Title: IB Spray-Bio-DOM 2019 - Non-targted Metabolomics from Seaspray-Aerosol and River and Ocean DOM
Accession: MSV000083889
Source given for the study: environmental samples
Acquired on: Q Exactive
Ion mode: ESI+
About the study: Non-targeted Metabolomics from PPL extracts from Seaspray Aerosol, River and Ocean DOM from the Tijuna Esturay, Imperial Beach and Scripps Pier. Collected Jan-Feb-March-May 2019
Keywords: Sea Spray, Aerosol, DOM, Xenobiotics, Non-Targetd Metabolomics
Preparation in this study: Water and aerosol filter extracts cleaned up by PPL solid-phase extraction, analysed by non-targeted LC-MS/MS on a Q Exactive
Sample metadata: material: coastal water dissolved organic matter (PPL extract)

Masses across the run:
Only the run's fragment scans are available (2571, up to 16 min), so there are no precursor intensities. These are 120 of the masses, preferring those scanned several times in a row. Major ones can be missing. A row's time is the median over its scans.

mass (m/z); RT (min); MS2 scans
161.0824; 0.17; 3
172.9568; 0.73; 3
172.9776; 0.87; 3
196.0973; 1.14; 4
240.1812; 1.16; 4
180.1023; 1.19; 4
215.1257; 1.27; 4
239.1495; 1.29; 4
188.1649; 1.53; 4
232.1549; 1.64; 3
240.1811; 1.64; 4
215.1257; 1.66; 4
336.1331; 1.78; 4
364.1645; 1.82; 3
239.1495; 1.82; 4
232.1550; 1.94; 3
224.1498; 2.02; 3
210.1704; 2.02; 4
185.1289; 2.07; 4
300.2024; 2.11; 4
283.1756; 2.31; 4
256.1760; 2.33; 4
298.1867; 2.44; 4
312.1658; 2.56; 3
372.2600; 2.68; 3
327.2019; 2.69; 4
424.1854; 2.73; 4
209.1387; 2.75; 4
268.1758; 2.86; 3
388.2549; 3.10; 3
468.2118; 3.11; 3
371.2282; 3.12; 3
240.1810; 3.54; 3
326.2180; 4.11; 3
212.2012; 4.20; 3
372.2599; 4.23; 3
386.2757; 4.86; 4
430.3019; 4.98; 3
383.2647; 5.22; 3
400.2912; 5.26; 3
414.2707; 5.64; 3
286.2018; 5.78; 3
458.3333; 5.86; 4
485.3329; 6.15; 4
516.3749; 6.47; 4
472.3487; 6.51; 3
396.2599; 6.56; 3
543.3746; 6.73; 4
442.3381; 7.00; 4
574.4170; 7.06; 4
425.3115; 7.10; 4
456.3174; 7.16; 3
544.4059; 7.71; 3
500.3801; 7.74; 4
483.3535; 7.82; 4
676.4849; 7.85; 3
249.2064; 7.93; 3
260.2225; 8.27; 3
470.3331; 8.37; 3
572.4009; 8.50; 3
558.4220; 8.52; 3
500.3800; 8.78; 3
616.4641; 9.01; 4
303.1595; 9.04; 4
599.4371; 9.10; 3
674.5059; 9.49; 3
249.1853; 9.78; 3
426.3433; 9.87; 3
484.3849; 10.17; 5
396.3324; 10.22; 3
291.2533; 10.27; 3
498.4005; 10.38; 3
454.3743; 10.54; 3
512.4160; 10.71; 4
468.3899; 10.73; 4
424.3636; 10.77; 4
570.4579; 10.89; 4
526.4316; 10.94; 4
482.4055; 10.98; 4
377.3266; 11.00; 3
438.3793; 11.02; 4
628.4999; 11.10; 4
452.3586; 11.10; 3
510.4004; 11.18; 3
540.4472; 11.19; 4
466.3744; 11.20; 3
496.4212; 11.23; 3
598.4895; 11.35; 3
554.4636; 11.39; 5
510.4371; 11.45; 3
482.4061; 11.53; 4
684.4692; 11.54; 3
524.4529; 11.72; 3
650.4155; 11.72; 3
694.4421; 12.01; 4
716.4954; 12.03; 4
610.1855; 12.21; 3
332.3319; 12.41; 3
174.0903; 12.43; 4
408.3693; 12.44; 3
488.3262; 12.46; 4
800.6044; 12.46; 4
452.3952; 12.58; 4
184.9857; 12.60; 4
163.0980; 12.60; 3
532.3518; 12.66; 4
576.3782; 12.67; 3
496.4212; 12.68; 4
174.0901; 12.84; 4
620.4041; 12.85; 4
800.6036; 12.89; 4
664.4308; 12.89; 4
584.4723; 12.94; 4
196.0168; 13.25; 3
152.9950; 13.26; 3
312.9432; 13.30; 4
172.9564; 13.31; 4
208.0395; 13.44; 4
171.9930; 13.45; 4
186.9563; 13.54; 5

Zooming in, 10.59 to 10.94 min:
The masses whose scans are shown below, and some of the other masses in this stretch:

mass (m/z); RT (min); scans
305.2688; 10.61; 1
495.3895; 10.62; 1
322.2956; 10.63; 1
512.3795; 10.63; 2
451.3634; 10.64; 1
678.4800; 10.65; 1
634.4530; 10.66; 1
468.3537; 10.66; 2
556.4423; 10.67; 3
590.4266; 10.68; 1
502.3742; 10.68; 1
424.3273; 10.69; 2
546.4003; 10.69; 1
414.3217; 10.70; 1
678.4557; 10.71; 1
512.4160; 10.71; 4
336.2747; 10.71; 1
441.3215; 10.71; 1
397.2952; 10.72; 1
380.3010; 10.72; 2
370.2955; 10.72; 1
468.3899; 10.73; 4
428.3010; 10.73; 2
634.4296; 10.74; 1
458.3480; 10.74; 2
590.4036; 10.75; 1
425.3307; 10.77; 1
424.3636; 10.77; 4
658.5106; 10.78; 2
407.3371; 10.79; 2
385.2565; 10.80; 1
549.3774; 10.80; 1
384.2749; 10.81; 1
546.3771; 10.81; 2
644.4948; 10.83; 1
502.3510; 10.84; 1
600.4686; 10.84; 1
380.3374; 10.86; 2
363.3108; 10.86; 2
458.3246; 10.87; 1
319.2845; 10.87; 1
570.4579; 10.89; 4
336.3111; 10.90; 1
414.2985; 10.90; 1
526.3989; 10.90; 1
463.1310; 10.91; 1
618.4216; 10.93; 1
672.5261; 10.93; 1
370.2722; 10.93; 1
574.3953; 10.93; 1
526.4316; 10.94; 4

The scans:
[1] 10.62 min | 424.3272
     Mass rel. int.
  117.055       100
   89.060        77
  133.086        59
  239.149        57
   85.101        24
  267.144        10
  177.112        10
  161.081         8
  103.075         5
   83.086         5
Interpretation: [M+NH4]+ of C21H42O7; probably CCCCCCCCCCOCCOCCOCCOCCOCC(=O)OC or a near isomer. Likely class: Carboxylic acids and derivatives.
Peak formulas, by exact mass: 267.144 = C11H23O7+; 239.149 = C10H23O6+; 177.112 = C8H17O4+; 161.081 = C7H13O4+; 117.055 = C5H9O3+; 103.075 = C5H11O2+; 89.060 = C4H9O2+; 85.101 = C6H13+; 83.086 = C6H11+

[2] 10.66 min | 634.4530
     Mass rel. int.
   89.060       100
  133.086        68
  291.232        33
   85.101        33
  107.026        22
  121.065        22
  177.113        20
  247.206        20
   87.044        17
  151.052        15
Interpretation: Neutral formula C33H60O10 ([M+NH4]+); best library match Nonoxynol-9, SMILES CCCCCCCCCc1ccc(OCCOCCOCCOCCOCCOCCOCCOCCOCCO)cc1. Compound class: Benzenoids > Phenol ethers.
Peak formulas, by exact mass: 291.232 = C19H31O2+ (piece *CCOCCOc1ccc(CCCCCCCCC)cc1); 247.206 = C17H27O+ (piece *CCOc1ccc(CCCCCCCCC)cc1); 177.113 = C8H17O4+ (piece *CCOCCOCCOCCO); 121.065 = C8H9O+; 89.060 = C4H9O2+ (piece *CCOCCO); 87.044 = C4H7O2+; 85.101 = C6H13+ (piece *CCCCCC)

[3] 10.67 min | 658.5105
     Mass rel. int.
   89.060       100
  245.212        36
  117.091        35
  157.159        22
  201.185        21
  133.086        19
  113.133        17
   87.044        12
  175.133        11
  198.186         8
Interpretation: Likely formula C33H68O11 ([M+NH4]+, ion C33H72NO11+). Likely class: Organooxygen compounds.
Candidates for C33H68O11 [M+NH4]+, with the chance of each: C13-Alcohol-10-ethoxylate, CCCCCCCCCCCCCOCCOCCOCCOCCOCCOCCOCCOCCOCCOCCO, p=0.38; CCCCCCCCOCCOCCOCCOCCOCCOCCOCCOCCOCCOCCOCCCCC, p=0.06; not listed, p=0.56
Peak formulas, by exact mass: 245.212 = C14H29O3+; 201.185 = C12H25O2+; 198.186 = C12H24NO+; 175.133 = C9H19O3+; 157.159 = C10H21O+; 117.091 = C6H13O2+; 113.133 = C8H17+; 89.060 = C4H9O2+; 87.044 = C4H7O2+

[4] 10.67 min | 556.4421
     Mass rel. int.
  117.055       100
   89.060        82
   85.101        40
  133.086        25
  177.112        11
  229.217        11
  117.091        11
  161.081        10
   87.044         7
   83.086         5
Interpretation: Likely formula C28H58O9 ([M+NH4]+, ion C28H62NO9+). Likely class: Organooxygen compounds.
Peak formulas, by exact mass: 229.217 = C14H29O2+; 177.112 = C8H17O4+; 161.081 = C7H13O4+; 117.091 = C6H13O2+; 117.055 = C5H9O3+; 89.060 = C4H9O2+; 87.044 = C4H7O2+; 85.101 = C6H13+; 83.086 = C6H11+

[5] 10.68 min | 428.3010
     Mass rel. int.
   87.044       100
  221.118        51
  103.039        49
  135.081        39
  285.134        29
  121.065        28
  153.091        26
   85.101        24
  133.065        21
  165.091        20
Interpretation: [M+NH4]+ of C23H38O6; a weak lead is 2-[2-[2-[2-(4-nonylphenoxy)ethoxy]ethoxy]ethoxy]acetic acid, CCCCCCCCCc1ccc(OCCOCCOCCOCC(=O)O)cc1 or something close to it.
Candidates for C23H38O6 [M+NH4]+, with the chance of each: 2-[2-[2-[2-(4-nonylphenoxy)ethoxy]ethoxy]ethoxy]acetic acid, CCCCCCCCCc1ccc(OCCOCCOCCOCC(=O)O)cc1, p=0.11; CCC(C)CCC(CC)c1ccc(OCCOCCOCCOCC(=O)O)cc1, p=0.08; not listed, p=0.81
Peak formulas, by exact mass: 285.134 = C14H21O6+; 221.118 = C13H17O3+; 165.091 = C10H13O2+; 153.091 = C9H13O2+; 135.081 = C9H11O+; 133.065 = C9H9O+; 121.065 = C8H9O+; 103.039 = C4H7O3+; 87.044 = C4H7O2+; 85.101 = C6H13+

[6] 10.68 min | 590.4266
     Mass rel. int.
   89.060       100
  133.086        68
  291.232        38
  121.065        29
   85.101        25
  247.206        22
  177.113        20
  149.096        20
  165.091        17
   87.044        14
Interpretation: [M+NH4]+ of C31H56O9; a weak lead is CCCCCCCCCc1ccc(OCCOCCOCCOCCOCCOCCOCCOCCO)cc1 or something close to it. Likely class: Phenol ethers.
Candidates for C31H56O9 [M+NH4]+, with the chance of each: CCCCCCCCCc1ccc(OCCOCCOCCOCCOCCOCCOCCOCCO)cc1, p=0.30; CCCCCCC(C)(C)c1ccc(OCCOCCOCCOCCOCCOCCOCCOCCO)cc1, p=0.20; not listed, p=0.50
Peak formulas, by exact mass: 291.232 = C19H31O2+; 247.206 = C17H27O+; 165.091 = C10H13O2+; 149.096 = C10H13O+; 121.065 = C8H9O+; 87.044 = C4H7O2+; 85.101 = C6H13+

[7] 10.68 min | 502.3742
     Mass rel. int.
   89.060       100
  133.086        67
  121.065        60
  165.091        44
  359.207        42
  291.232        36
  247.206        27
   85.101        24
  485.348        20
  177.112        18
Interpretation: Likely formula C27H48O7 ([M+NH4]+, ion C27H52NO7+). Likely class: Benzene and substituted derivatives.
Candidates for C27H48O7 [M+NH4]+, with the chance of each: CCCCCCC(C)(C)c1ccc(OCCOCCOCCOCCOCCOCCO)cc1, p=0.21; CCCCCCCCCc1ccc(OCCOCCOCCOCCOCCOCCO)cc1, p=0.14; not listed, p=0.65
Peak formulas, by exact mass: 485.348 = C27H49O7+; 359.207 = C18H31O7+; 247.206 = C17H27O+; 165.091 = C10H13O2+; 121.065 = C8H9O+; 85.101 = C6H13+

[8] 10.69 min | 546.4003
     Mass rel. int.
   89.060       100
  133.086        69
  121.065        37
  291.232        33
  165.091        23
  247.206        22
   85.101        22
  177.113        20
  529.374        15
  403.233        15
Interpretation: [M+NH4]+ of C29H52O8; a weak lead is CCCCCCCCCc1ccc(OCCOCCOCCOCCOCCOCCOCCO)cc1 or something close to it. Likely class: Benzene and substituted derivatives.
Candidates for C29H52O8 [M+NH4]+, with the chance of each: CCCCCCCCCc1ccc(OCCOCCOCCOCCOCCOCCOCCO)cc1, p=0.22; CCCCCCC(C)(C)c1ccc(OCCOCCOCCOCCOCCOCCOCCO)cc1, p=0.18; not listed, p=0.60
Peak formulas, by exact mass: 529.374 = C29H53O8+; 403.233 = C20H35O8+; 291.232 = C19H31O2+; 247.206 = C17H27O+; 165.091 = C10H13O2+; 121.065 = C8H9O+; 85.101 = C6H13+

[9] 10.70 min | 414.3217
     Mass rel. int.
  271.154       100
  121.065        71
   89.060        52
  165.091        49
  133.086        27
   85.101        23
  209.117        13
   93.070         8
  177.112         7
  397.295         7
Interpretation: Likely formula C23H40O5 ([M+NH4]+, ion C23H44NO5+).
Peak formulas, by exact mass: 397.295 = C23H41O5+; 271.154 = C14H23O5+; 209.117 = C12H17O3+; 165.091 = C10H13O2+; 121.065 = C8H9O+; 93.070 = C7H9+; 85.101 = C6H13+

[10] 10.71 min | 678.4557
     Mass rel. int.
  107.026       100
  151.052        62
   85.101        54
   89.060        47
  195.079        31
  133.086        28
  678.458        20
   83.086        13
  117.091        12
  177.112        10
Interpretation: Low-mass fragments fit 117.091 C6H13O2+, 89.060 C4H9O2+, 85.101 C6H13+, 83.086 C6H11+. Formula: undetermined. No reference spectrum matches.

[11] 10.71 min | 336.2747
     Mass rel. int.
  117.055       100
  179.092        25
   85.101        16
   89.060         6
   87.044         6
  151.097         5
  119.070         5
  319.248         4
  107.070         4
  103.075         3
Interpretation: Likely formula C17H34O5 ([M+NH4]+, ion C17H38NO5+).
Candidates for C17H34O5 [M+NH4]+, with the chance of each: methyl 2-[2-(2-decoxyethoxy)ethoxy]acetate, CCCCCCCCCCOCCOCCOCC(=O)OC, p=0.22; not listed, p=0.78
Peak formulas, by exact mass: 179.092 = C7H15O5+; 151.097 = C6H15O4+; 119.070 = C5H11O3+; 117.055 = C5H9O3+; 87.044 = C4H7O2+; 85.101 = C6H13+

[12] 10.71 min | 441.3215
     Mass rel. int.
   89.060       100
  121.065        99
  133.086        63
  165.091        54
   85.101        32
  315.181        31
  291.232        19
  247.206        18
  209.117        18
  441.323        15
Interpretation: Likely formula C25H44O6 ([M+H]+, ion C25H45O6+). Likely class: Benzene and substituted derivatives.
Candidates for C25H44O6 [M+H]+, with the chance of each: CCCCCCC(C)(C)c1ccc(OCCOCCOCCOCCOCCO)cc1, p=0.23; CCCCCCCCCc1ccc(OCCOCCOCCOCCOCCO)cc1, p=0.22; not listed, p=0.55
Peak formulas, by exact mass: 441.323 = C25H45O6+ precursor; 315.181 = C16H27O6+; 291.232 = C19H31O2+; 247.206 = C17H27O+; 209.117 = C12H17O3+; 165.091 = C10H13O2+; 121.065 = C8H9O+; 85.101 = C6H13+

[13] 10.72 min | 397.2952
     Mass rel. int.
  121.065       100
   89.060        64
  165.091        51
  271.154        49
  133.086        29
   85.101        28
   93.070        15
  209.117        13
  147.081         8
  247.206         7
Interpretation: Elutes with scan 9, and the two masses fit one molecule, C23H40O5, as [M+NH4]+ there and [M+H]+ here. The ion is then C23H41O5+.
Peak formulas, by exact mass: 271.154 = C14H23O5+; 247.206 = C17H27O+; 209.117 = C12H17O3+; 165.091 = C10H13O2+; 147.081 = C10H11O+; 121.065 = C8H9O+; 93.070 = C7H9+; 85.101 = C6H13+

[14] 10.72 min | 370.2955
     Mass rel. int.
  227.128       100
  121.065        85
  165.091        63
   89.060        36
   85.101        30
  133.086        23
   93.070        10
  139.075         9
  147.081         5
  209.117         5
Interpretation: Likely formula C21H36O4 ([M+NH4]+, ion C21H40NO4+). Likely class: Phenol ethers.
Candidates for C21H36O4 [M+NH4]+, with the chance of each: CCCCCCC(C)(C)c1ccc(OCCOCCOCCO)cc1, p=0.29; not listed, p=0.71
Peak formulas, by exact mass: 227.128 = C12H19O4+; 165.091 = C10H13O2+; 147.081 = C10H11O+; 139.075 = C8H11O2+; 121.065 = C8H9O+; 93.070 = C7H9+; 85.101 = C6H13+

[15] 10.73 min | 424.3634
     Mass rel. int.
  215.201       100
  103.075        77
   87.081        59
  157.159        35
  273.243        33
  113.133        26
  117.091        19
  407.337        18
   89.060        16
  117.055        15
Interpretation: [M+NH4]+ of C22H46O6; a weak lead is Laureth-5, CCCCCCCCCCCCOCCOCCOCCOCCOCCO or something close to it. Likely class: Organooxygen compounds. This scan alone may not settle the call.
Peak formulas, by exact mass: 407.337 = C22H47O6+; 215.201 = C13H27O2+; 157.159 = C10H21O+; 117.091 = C6H13O2+; 117.055 = C5H9O3+; 113.133 = C8H17+; 103.075 = C5H11O2+; 87.081 = C5H11O+

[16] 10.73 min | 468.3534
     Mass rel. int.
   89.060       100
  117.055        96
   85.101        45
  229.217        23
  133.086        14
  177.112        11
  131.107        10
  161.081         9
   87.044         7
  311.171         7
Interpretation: Likely formula C23H46O8 ([M+NH4]+, ion C23H50NO8+).
Candidates for C23H46O8 [M+NH4]+, with the chance of each: CCCCCCCCCCOCCOCCOCCOCCOCCOCC(=O)OC, p=0.16; not listed, p=0.84
Peak formulas, by exact mass: 311.171 = C13H27O8+; 229.217 = C14H29O2+; 177.112 = C8H17O4+; 161.081 = C7H13O4+; 131.107 = C7H15O2+; 117.055 = C5H9O3+; 89.060 = C4H9O2+; 87.044 = C4H7O2+; 85.101 = C6H13+

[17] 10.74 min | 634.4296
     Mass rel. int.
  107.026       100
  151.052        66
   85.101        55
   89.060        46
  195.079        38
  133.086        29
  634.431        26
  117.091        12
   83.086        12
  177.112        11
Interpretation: [M+NH4]+ of C30H61ClO10; a weak lead is CCCCCCCCCCOCCOCCOCCOCCOCCOCCOCCOCCOCCOCCCl or something close to it. Likely class: Organooxygen compounds.
Candidates for C30H61ClO10 [M+NH4]+, with the chance of each: CCCCCCCCCCOCCOCCOCCOCCOCCOCCOCCOCCOCCOCCCl, p=0.42; not listed, p=0.58
Peak formulas, by exact mass: 634.431 = C30H65ClNO10+ precursor; 195.079 = C8H16ClO3+; 177.112 = C8H17O4+; 151.052 = C6H12ClO2+; 117.091 = C6H13O2+; 107.026 = C4H8ClO+; 89.060 = C4H9O2+; 85.101 = C6H13+; 83.086 = C6H11+

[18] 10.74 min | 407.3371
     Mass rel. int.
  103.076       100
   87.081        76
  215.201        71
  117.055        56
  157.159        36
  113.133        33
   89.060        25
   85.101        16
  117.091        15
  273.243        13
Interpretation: Comes out with scan 15, and the two masses fit one molecule, C22H46O6, as [M+NH4]+ there and [M+H]+ here. The ion is then C22H47O6+.
Peak formulas, by exact mass: 273.243 = C16H33O3+; 215.201 = C13H27O2+; 157.159 = C10H21O+; 117.091 = C6H13O2+; 117.055 = C5H9O3+; 113.133 = C8H17+; 103.076 = C5H11O2+; 87.081 = C5H11O+; 85.101 = C6H13+

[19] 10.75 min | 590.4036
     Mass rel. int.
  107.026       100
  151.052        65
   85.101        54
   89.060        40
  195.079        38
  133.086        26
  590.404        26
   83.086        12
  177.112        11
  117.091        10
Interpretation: [M+NH4]+ of C28H57ClO9; a weak lead is CCCCCCCCCCOCCOCCOCCOCCOCCOCCOCCOCCOCCCl or something close to it.
Peak formulas, by exact mass: 590.404 = C28H61ClNO9+ precursor; 195.079 = C8H16ClO3+; 177.112 = C8H17O4+; 151.052 = C6H12ClO2+; 117.091 = C6H13O2+; 107.026 = C4H8ClO+; 89.060 = C4H9O2+; 85.101 = C6H13+; 83.086 = C6H11+

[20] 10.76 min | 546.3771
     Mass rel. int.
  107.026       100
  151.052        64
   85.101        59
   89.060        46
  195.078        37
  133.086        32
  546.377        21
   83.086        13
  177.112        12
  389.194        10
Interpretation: Likely formula C26H53ClO8 ([M+NH4]+, ion C26H57ClNO8+). Likely class: Organooxygen compounds.
Candidates for C26H53ClO8 [M+NH4]+, with the chance of each: CCCCCCCCCCOCCOCCOCCOCCOCCOCCOCCOCCCl, p=0.50; not listed, p=0.50
Peak formulas, by exact mass: 546.377 = C26H57ClNO8+ precursor; 389.194 = C16H34ClO8+; 195.078 = C8H16ClO3+; 177.112 = C8H17O4+; 151.052 = C6H12ClO2+; 107.026 = C4H8ClO+; 89.060 = C4H9O2+; 85.101 = C6H13+; 83.086 = C6H11+

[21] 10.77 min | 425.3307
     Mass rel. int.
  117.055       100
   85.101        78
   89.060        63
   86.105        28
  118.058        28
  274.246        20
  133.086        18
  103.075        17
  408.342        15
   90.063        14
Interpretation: Tentative composition C21H46NO7+. What was isolated is the M+1 isotope of that ion.

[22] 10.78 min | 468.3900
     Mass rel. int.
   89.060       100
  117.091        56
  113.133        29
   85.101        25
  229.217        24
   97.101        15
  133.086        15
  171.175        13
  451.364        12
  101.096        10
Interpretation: Likely formula C24H50O7 ([M+NH4]+, ion C24H54NO7+). Likely class: Organooxygen compounds.
Candidates for C24H50O7 [M+NH4]+, with the chance of each: CCCCCCCCOCC(C)OCC(C)OCC(C)OCC(C)OCCOCCO (in silico), p=0.12; Hexaethylene glycol monododecyl ether, CCCCCCCCCCCCOCCOCCOCCOCCOCCOCCO, p=0.04; not listed, p=0.84
Peak formulas, by exact mass: 451.364 = C24H51O7+; 229.217 = C14H29O2+; 171.175 = C11H23O+; 117.091 = C6H13O2+; 113.133 = C8H17+; 101.096 = C6H13O+; 97.101 = C7H13+; 85.101 = C6H13+

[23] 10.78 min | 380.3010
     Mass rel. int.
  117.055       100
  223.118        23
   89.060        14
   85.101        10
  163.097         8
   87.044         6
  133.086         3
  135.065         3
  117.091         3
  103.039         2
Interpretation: Likely formula C19H38O6 ([M+NH4]+, ion C19H42NO6+).
Candidates for C19H38O6 [M+NH4]+, with the chance of each: methyl 2-[2-[2-(2-decoxyethoxy)ethoxy]ethoxy]acetate, CCCCCCCCCCOCCOCCOCCOCC(=O)OC, p=0.46; not listed, p=0.54
Peak formulas, by exact mass: 223.118 = C9H19O6+; 163.097 = C7H15O4+; 117.055 = C5H9O3+; 89.060 = C4H9O2+; 87.044 = C4H7O2+; 85.101 = C6H13+

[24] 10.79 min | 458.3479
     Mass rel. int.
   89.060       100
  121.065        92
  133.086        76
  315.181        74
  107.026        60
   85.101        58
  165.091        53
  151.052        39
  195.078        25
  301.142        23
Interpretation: Appears at about the same time as scan 12, and together they fit one molecule, C25H44O6, as [M+H]+ there and [M+NH4]+ here. So this ion is probably C25H48NO6+.
Candidates for C25H44O6 [M+NH4]+, with the chance of each: CCCCCCC(C)(C)c1ccc(OCCOCCOCCOCCOCCO)cc1, p=0.28; CCCCCCCCCc1ccc(OCCOCCOCCOCCOCCO)cc1, p=0.14; not listed, p=0.58
Peak formulas, by exact mass: 315.181 = C16H27O6+; 165.091 = C10H13O2+; 121.065 = C8H9O+; 85.101 = C6H13+

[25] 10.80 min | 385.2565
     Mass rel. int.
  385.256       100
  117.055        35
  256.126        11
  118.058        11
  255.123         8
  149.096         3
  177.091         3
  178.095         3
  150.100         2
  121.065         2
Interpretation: Comes out with scan 23, and the two masses fit one molecule, C19H38O6, as [M+NH4]+ there and [M+Na]+ here. That would make the ion C19H38NaO6+.
Peak formulas, by exact mass: 385.256 = C19H38NaO6+ precursor; 177.091 = C11H13O2+; 149.096 = C10H13O+; 121.065 = C8H9O+; 117.055 = C5H9O3+

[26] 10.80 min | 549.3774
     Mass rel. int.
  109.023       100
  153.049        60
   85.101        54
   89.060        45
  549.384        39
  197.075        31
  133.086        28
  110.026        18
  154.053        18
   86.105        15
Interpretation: Low-mass fragments fit 89.060 C4H9O2+, 85.101 C6H13+. Formula: undetermined. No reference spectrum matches.

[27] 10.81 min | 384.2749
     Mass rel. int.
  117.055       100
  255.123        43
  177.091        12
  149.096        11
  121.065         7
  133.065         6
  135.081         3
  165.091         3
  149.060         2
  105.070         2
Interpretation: Composition C21H38NO5+; not identified further. Likely class: Benzene and substituted derivatives.
Peak formulas, by exact mass: 255.123 = C13H19O5+; 177.091 = C11H13O2+; 149.096 = C10H13O+; 133.065 = C9H9O+; 121.065 = C8H9O+; 117.055 = C5H9O3+

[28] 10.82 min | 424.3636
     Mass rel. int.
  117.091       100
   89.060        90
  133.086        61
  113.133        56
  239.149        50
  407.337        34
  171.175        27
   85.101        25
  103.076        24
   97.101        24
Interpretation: [M+NH4]+ of C22H46O6; probably Laureth-5, CCCCCCCCCCCCOCCOCCOCCOCCOCCO or a near isomer. Likely class: Organooxygen compounds.
Candidates for C22H46O6 [M+NH4]+, with the chance of each: Laureth-5, CCCCCCCCCCCCOCCOCCOCCOCCOCCO, p=0.25; not listed, p=0.75
Peak formulas, by exact mass: 407.337 = C22H47O6+; 239.149 = C10H23O6+; 171.175 = C11H23O+; 117.091 = C6H13O2+; 113.133 = C8H17+; 103.076 = C5H11O2+; 97.101 = C7H13+; 85.101 = C6H13+

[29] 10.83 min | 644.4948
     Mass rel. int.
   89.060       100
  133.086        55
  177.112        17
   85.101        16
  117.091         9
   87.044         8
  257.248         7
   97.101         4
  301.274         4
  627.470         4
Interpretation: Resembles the [M+NH4]+ spectrum of Polidocanol (CCCCCCCCCCCCOCCOCCOCCOCCOCCOCCOCCOCCOCCO, m/z 600.4681); the precursor differs by +C2H4O. (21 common, 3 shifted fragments) Likely C32H66O11, observed as [M+NH4]+. Treat the relationship as a lead only.
Peak formulas, by exact mass: 627.470 = C32H67O11+; 301.274 = C18H37O3+; 257.248 = C16H33O2+; 177.112 = C8H17O4+; 117.091 = C6H13O2+; 97.101 = C7H13+; 89.060 = C4H9O2+; 87.044 = C4H7O2+; 85.101 = C6H13+

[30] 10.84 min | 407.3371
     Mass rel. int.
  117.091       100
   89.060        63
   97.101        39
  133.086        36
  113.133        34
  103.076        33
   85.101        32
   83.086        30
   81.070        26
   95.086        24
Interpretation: Elutes with scan 28, and together they fit one molecule, C22H46O6, as [M+NH4]+ there and [M+H]+ here. So this ion is probably C22H47O6+.
Peak formulas, by exact mass: 117.091 = C6H13O2+; 113.133 = C8H17+; 103.076 = C5H11O2+; 97.101 = C7H13+; 95.086 = C7H11+; 85.101 = C6H13+; 83.086 = C6H11+; 81.070 = C6H9+

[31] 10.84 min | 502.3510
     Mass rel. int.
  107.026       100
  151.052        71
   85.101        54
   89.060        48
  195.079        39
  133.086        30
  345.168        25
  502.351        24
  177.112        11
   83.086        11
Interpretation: [M+NH4]+ of C24H49ClO7; a weak lead is CCCCCCCCCCOCCOCCOCCOCCOCCOCCOCCCl or something close to it. Likely class: Organooxygen compounds.
Peak formulas, by exact mass: 502.351 = C24H53ClNO7+ precursor; 345.168 = C14H30ClO7+; 195.079 = C8H16ClO3+; 151.052 = C6H12ClO2+; 107.026 = C4H8ClO+; 85.101 = C6H13+; 83.086 = C6H11+

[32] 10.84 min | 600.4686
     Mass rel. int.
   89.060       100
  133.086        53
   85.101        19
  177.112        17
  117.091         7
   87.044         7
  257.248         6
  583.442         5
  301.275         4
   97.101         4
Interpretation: [M+NH4]+ of C30H62O10; a weak lead is CCCCCCCCCCOCC(C)OCC(C)OCCOCCOCCOCCOCCOCCOCCO or something close to it. Likely class: Organooxygen compounds.
Peak formulas, by exact mass: 583.442 = C30H63O10+; 257.248 = C16H33O2+; 177.112 = C8H17O4+; 117.091 = C6H13O2+; 89.060 = C4H9O2+; 87.044 = C4H7O2+; 85.101 = C6H13+

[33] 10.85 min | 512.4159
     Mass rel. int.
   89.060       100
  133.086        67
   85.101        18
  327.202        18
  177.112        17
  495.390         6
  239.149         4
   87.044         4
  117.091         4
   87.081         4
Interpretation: [M+NH4]+ of C26H54O8; probably Dodecylheptaglycol, CCCCCCCCCCCCOCCOCCOCCOCCOCCOCCOCCO or a near isomer. Likely class: Organooxygen compounds.
Peak formulas, by exact mass: 495.390 = C26H55O8+; 327.202 = C14H31O8+; 239.149 = C10H23O6+; 177.112 = C8H17O4+; 89.060 = C4H9O2+; 87.044 = C4H7O2+; 85.101 = C6H13+

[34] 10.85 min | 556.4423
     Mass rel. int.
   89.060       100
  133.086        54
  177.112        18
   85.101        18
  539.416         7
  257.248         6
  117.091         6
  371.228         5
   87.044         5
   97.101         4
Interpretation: [M+NH4]+ of C28H58O9; a weak lead is Octaethylene glycol monododecyl ether, CCCCCCCCCCCCOCCOCCOCCOCCOCCOCCOCCOCCO or something close to it. Likely class: Organooxygen compounds.
Peak formulas, by exact mass: 539.416 = C28H59O9+; 371.228 = C16H35O9+; 257.248 = C16H33O2+; 177.112 = C8H17O4+; 117.091 = C6H13O2+; 97.101 = C7H13+; 89.060 = C4H9O2+; 87.044 = C4H7O2+; 85.101 = C6H13+

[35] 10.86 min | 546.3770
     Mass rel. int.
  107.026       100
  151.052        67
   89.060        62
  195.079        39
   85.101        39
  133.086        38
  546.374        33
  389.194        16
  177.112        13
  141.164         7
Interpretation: Likely formula C26H53ClO8 ([M+NH4]+, ion C26H57ClNO8+). Likely class: Organooxygen compounds.
Candidates for C26H53ClO8 [M+NH4]+, with the chance of each: CCCCCCCCCCOCCOCCOCCOCCOCCOCCOCCOCCCl, p=0.50; not listed, p=0.50
Peak formulas, by exact mass: 546.374 = C26H57ClNO8+ precursor; 389.194 = C16H34ClO8+; 195.079 = C8H16ClO3+; 177.112 = C8H17O4+; 151.052 = C6H12ClO2+; 141.164 = C10H21+; 107.026 = C4H8ClO+; 89.060 = C4H9O2+; 85.101 = C6H13+

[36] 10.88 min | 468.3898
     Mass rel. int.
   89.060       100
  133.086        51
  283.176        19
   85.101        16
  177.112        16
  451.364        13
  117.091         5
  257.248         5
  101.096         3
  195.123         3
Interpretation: Likely formula C24H50O7 ([M+NH4]+, ion C24H54NO7+). Likely class: Organooxygen compounds.
Candidates for C24H50O7 [M+NH4]+, with the chance of each: Hexaethylene glycol monododecyl ether, CCCCCCCCCCCCOCCOCCOCCOCCOCCOCCO, p=0.38; CCCCCCCCCCC(C)OCCOCCOCCOCCOCCOCCO (in silico), p=0.05; not listed, p=0.57
Peak formulas, by exact mass: 451.364 = C24H51O7+; 283.176 = C12H27O7+; 257.248 = C16H33O2+; 117.091 = C6H13O2+; 85.101 = C6H13+

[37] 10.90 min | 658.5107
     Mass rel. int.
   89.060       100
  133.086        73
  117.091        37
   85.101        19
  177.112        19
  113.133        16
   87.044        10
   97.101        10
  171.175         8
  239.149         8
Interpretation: [M+NH4]+ of C33H68O11; a weak lead is C13-Alcohol-10-ethoxylate, CCCCCCCCCCCCCOCCOCCOCCOCCOCCOCCOCCOCCOCCOCCO or something close to it. Likely class: Organooxygen compounds.
Peak formulas, by exact mass: 239.149 = C10H23O6+; 177.112 = C8H17O4+; 171.175 = C11H23O+; 117.091 = C6H13O2+; 113.133 = C8H17+; 97.101 = C7H13+; 89.060 = C4H9O2+; 87.044 = C4H7O2+; 85.101 = C6H13+

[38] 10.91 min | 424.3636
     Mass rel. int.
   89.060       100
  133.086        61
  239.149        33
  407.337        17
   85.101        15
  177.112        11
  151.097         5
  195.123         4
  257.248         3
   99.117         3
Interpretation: [M+NH4]+ of C22H46O6; probably Laureth-5, CCCCCCCCCCCCOCCOCCOCCOCCOCCO or a near isomer. Likely class: Organooxygen compounds.
Peak formulas, by exact mass: 407.337 = C22H47O6+; 239.149 = C10H23O6+; 195.123 = C8H19O5+; 151.097 = C6H15O4+; 85.101 = C6H13+

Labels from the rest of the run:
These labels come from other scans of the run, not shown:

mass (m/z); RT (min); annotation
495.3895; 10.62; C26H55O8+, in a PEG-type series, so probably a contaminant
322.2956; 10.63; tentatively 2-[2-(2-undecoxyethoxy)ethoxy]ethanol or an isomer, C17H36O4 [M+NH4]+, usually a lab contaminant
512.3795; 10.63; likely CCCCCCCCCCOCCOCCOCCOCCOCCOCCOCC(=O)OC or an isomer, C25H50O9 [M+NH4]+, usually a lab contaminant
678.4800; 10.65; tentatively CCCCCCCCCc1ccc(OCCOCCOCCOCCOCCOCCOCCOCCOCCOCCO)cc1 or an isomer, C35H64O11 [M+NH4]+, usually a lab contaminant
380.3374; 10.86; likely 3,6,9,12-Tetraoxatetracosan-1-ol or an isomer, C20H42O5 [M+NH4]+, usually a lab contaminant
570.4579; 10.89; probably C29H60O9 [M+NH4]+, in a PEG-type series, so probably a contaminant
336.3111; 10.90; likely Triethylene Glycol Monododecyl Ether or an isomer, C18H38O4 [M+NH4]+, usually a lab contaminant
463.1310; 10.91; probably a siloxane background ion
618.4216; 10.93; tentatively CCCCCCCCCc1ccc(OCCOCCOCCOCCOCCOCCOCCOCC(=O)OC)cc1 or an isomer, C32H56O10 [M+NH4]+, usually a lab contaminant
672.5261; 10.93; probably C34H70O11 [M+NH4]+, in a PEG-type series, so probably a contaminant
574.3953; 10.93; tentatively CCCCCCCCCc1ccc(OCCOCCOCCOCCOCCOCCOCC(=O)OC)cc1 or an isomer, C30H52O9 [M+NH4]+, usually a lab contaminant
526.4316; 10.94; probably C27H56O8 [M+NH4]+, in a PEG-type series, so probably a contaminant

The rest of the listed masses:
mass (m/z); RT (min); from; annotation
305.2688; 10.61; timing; probably [M+H]+ of the molecule that gives 322.2956 (tentatively 2-[2-(2-undecoxyethoxy)ethoxy]ethanol or an isomer), usually a lab contaminant
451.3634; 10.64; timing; probably [M+H]+ of the molecule that gives 468.3899 (C24H50O7), in a PEG-type series, so probably a contaminant
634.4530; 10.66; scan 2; putatively Nonoxynol-9, C33H60O10 [M+NH4]+, usually a lab contaminant
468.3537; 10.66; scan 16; probably C23H46O8 [M+NH4]+, in a PEG-type series, so probably a contaminant
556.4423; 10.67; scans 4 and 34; tentatively Octaethylene glycol monododecyl ether or an isomer, C28H58O9 [M+NH4]+, usually a lab contaminant
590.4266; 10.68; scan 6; tentatively CCCCCCCCCc1ccc(OCCOCCOCCOCCOCCOCCOCCOCCO)cc1 or an isomer, C31H56O9 [M+NH4]+, usually a lab contaminant
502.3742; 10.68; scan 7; probably C27H48O7 [M+NH4]+, in a PEG-type series, so probably a contaminant
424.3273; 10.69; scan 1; likely CCCCCCCCCCOCCOCCOCCOCCOCC(=O)OC or an isomer, C21H42O7 [M+NH4]+, usually a lab contaminant
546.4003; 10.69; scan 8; tentatively CCCCCCCCCc1ccc(OCCOCCOCCOCCOCCOCCOCCO)cc1 or an isomer, C29H52O8 [M+NH4]+, usually a lab contaminant
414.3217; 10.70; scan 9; probably C23H40O5 [M+NH4]+, in a PEG-type series, so probably a contaminant
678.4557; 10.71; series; likely an ethoxylated polymer, in a series 44.026 Da apart in neutral mass
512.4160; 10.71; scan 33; likely Dodecylheptaglycol or an isomer, C26H54O8 [M+NH4]+, usually a lab contaminant
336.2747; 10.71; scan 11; probably C17H34O5 [M+NH4]+, in a PEG-type series, so probably a contaminant
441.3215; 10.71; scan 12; probably C25H44O6 [M+H]+
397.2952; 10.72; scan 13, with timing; probably [M+H]+ of the molecule that gives 414.3217 (C23H40O5), in a PEG-type series, so probably a contaminant
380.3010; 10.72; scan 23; probably C19H38O6 [M+NH4]+, in a PEG-type series, so probably a contaminant
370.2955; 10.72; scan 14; probably C21H36O4 [M+NH4]+, in a PEG-type series, so probably a contaminant
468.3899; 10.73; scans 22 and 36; probably C24H50O7 [M+NH4]+, in a PEG-type series, so probably a contaminant
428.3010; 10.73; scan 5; tentatively 2-[2-[2-[2-(4-nonylphenoxy)ethoxy]ethoxy]ethoxy]acetic acid or an isomer, C23H38O6 [M+NH4]+, usually a lab contaminant
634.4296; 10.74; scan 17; tentatively CCCCCCCCCCOCCOCCOCCOCCOCCOCCOCCOCCOCCOCCCl or an isomer, C30H61ClO10 [M+NH4]+, usually a lab contaminant
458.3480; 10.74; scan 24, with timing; probably [M+NH4]+ of the molecule that gives 441.3215 (C25H44O6)
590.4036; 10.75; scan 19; tentatively CCCCCCCCCCOCCOCCOCCOCCOCCOCCOCCOCCOCCCl or an isomer, C28H57ClO9 [M+NH4]+, usually a lab contaminant
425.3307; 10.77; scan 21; perhaps an isotope peak of C21H46NO7+
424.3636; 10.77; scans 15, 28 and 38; likely Laureth-5 or an isomer, C22H46O6 [M+NH4]+, usually a lab contaminant
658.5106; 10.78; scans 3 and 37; tentatively C13-Alcohol-10-ethoxylate or an isomer, C33H68O11 [M+NH4]+, usually a lab contaminant
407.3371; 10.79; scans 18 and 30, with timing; probably [M+H]+ of the molecule that gives 424.3636 (likely Laureth-5 or an isomer), usually a lab contaminant
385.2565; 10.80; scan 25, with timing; probably [M+Na]+ of the molecule that gives 380.3010 (C19H38O6), in a PEG-type series, so probably a contaminant
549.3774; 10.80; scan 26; unknown
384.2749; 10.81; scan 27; C21H38NO5+
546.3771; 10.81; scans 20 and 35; probably C26H53ClO8 [M+NH4]+, in a PEG-type series, so probably a contaminant
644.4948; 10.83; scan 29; probably C32H66O11 [M+NH4]+, in a PEG-type series, so probably a contaminant
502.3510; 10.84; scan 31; tentatively CCCCCCCCCCOCCOCCOCCOCCOCCOCCOCCCl or an isomer, C24H49ClO7 [M+NH4]+, usually a lab contaminant
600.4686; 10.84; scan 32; tentatively CCCCCCCCCCOCC(C)OCC(C)OCCOCCOCCOCCOCCOCCOCCO or an isomer, C30H62O10 [M+NH4]+, usually a lab contaminant
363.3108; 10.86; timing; probably [M+H]+ of the molecule that gives 380.3374 (likely 3,6,9,12-Tetraoxatetracosan-1-ol or an isomer), usually a lab contaminant
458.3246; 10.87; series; likely an ethoxylated polymer, in a series 44.026 Da apart in neutral mass
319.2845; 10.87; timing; probably [M+H]+ of the molecule that gives 336.3111 (likely Triethylene Glycol Monododecyl Ether or an isomer), usually a lab contaminant
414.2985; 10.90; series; likely an ethoxylated polymer, in a series 44.026 Da apart in neutral mass
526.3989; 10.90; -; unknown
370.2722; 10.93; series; likely an ethoxylated polymer, in a series 44.026 Da apart in neutral mass

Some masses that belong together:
- At 10.63 min, 2 masses probably come from one molecule, tentatively 2-[2-(2-undecoxyethoxy)ethoxy]ethanol or an isomer (C17H36O4), usually a lab contaminant: 322.2956 [M+NH4]+ and 305.2688 [M+H]+.
- At 10.70 min, 2 masses probably come from one molecule, C23H40O5, in a PEG-type series, so probably a contaminant: 414.3217 [M+NH4]+ and 397.2952 [M+H]+.
- At 10.71 min, 2 masses probably come from one molecule, C25H44O6: 441.3215 [M+H]+ and 458.3480 [M+NH4]+.
- At 10.72 min, 2 masses probably come from one molecule, C19H38O6, in a PEG-type series, so probably a contaminant: 380.3010 [M+NH4]+ and 385.2565 [M+Na]+.
- At 10.73 min, 2 masses probably come from one molecule, C24H50O7, in a PEG-type series, so probably a contaminant: 468.3899 [M+NH4]+ and 451.3634 [M+H]+.
- At 10.77 min, 2 masses probably come from one molecule, likely Laureth-5 or an isomer (C22H46O6), usually a lab contaminant: 424.3636 [M+NH4]+ and 407.3371 [M+H]+.
- At 10.86 min, 2 masses probably come from one molecule, likely 3,6,9,12-Tetraoxatetracosan-1-ol or an isomer (C20H42O5), usually a lab contaminant: 380.3374 [M+NH4]+ and 363.3108 [M+H]+.
- At 10.90 min, 2 masses probably come from one molecule, likely Triethylene Glycol Monododecyl Ether or an isomer (C18H38O4), usually a lab contaminant: 336.3111 [M+NH4]+ and 319.2845 [M+H]+.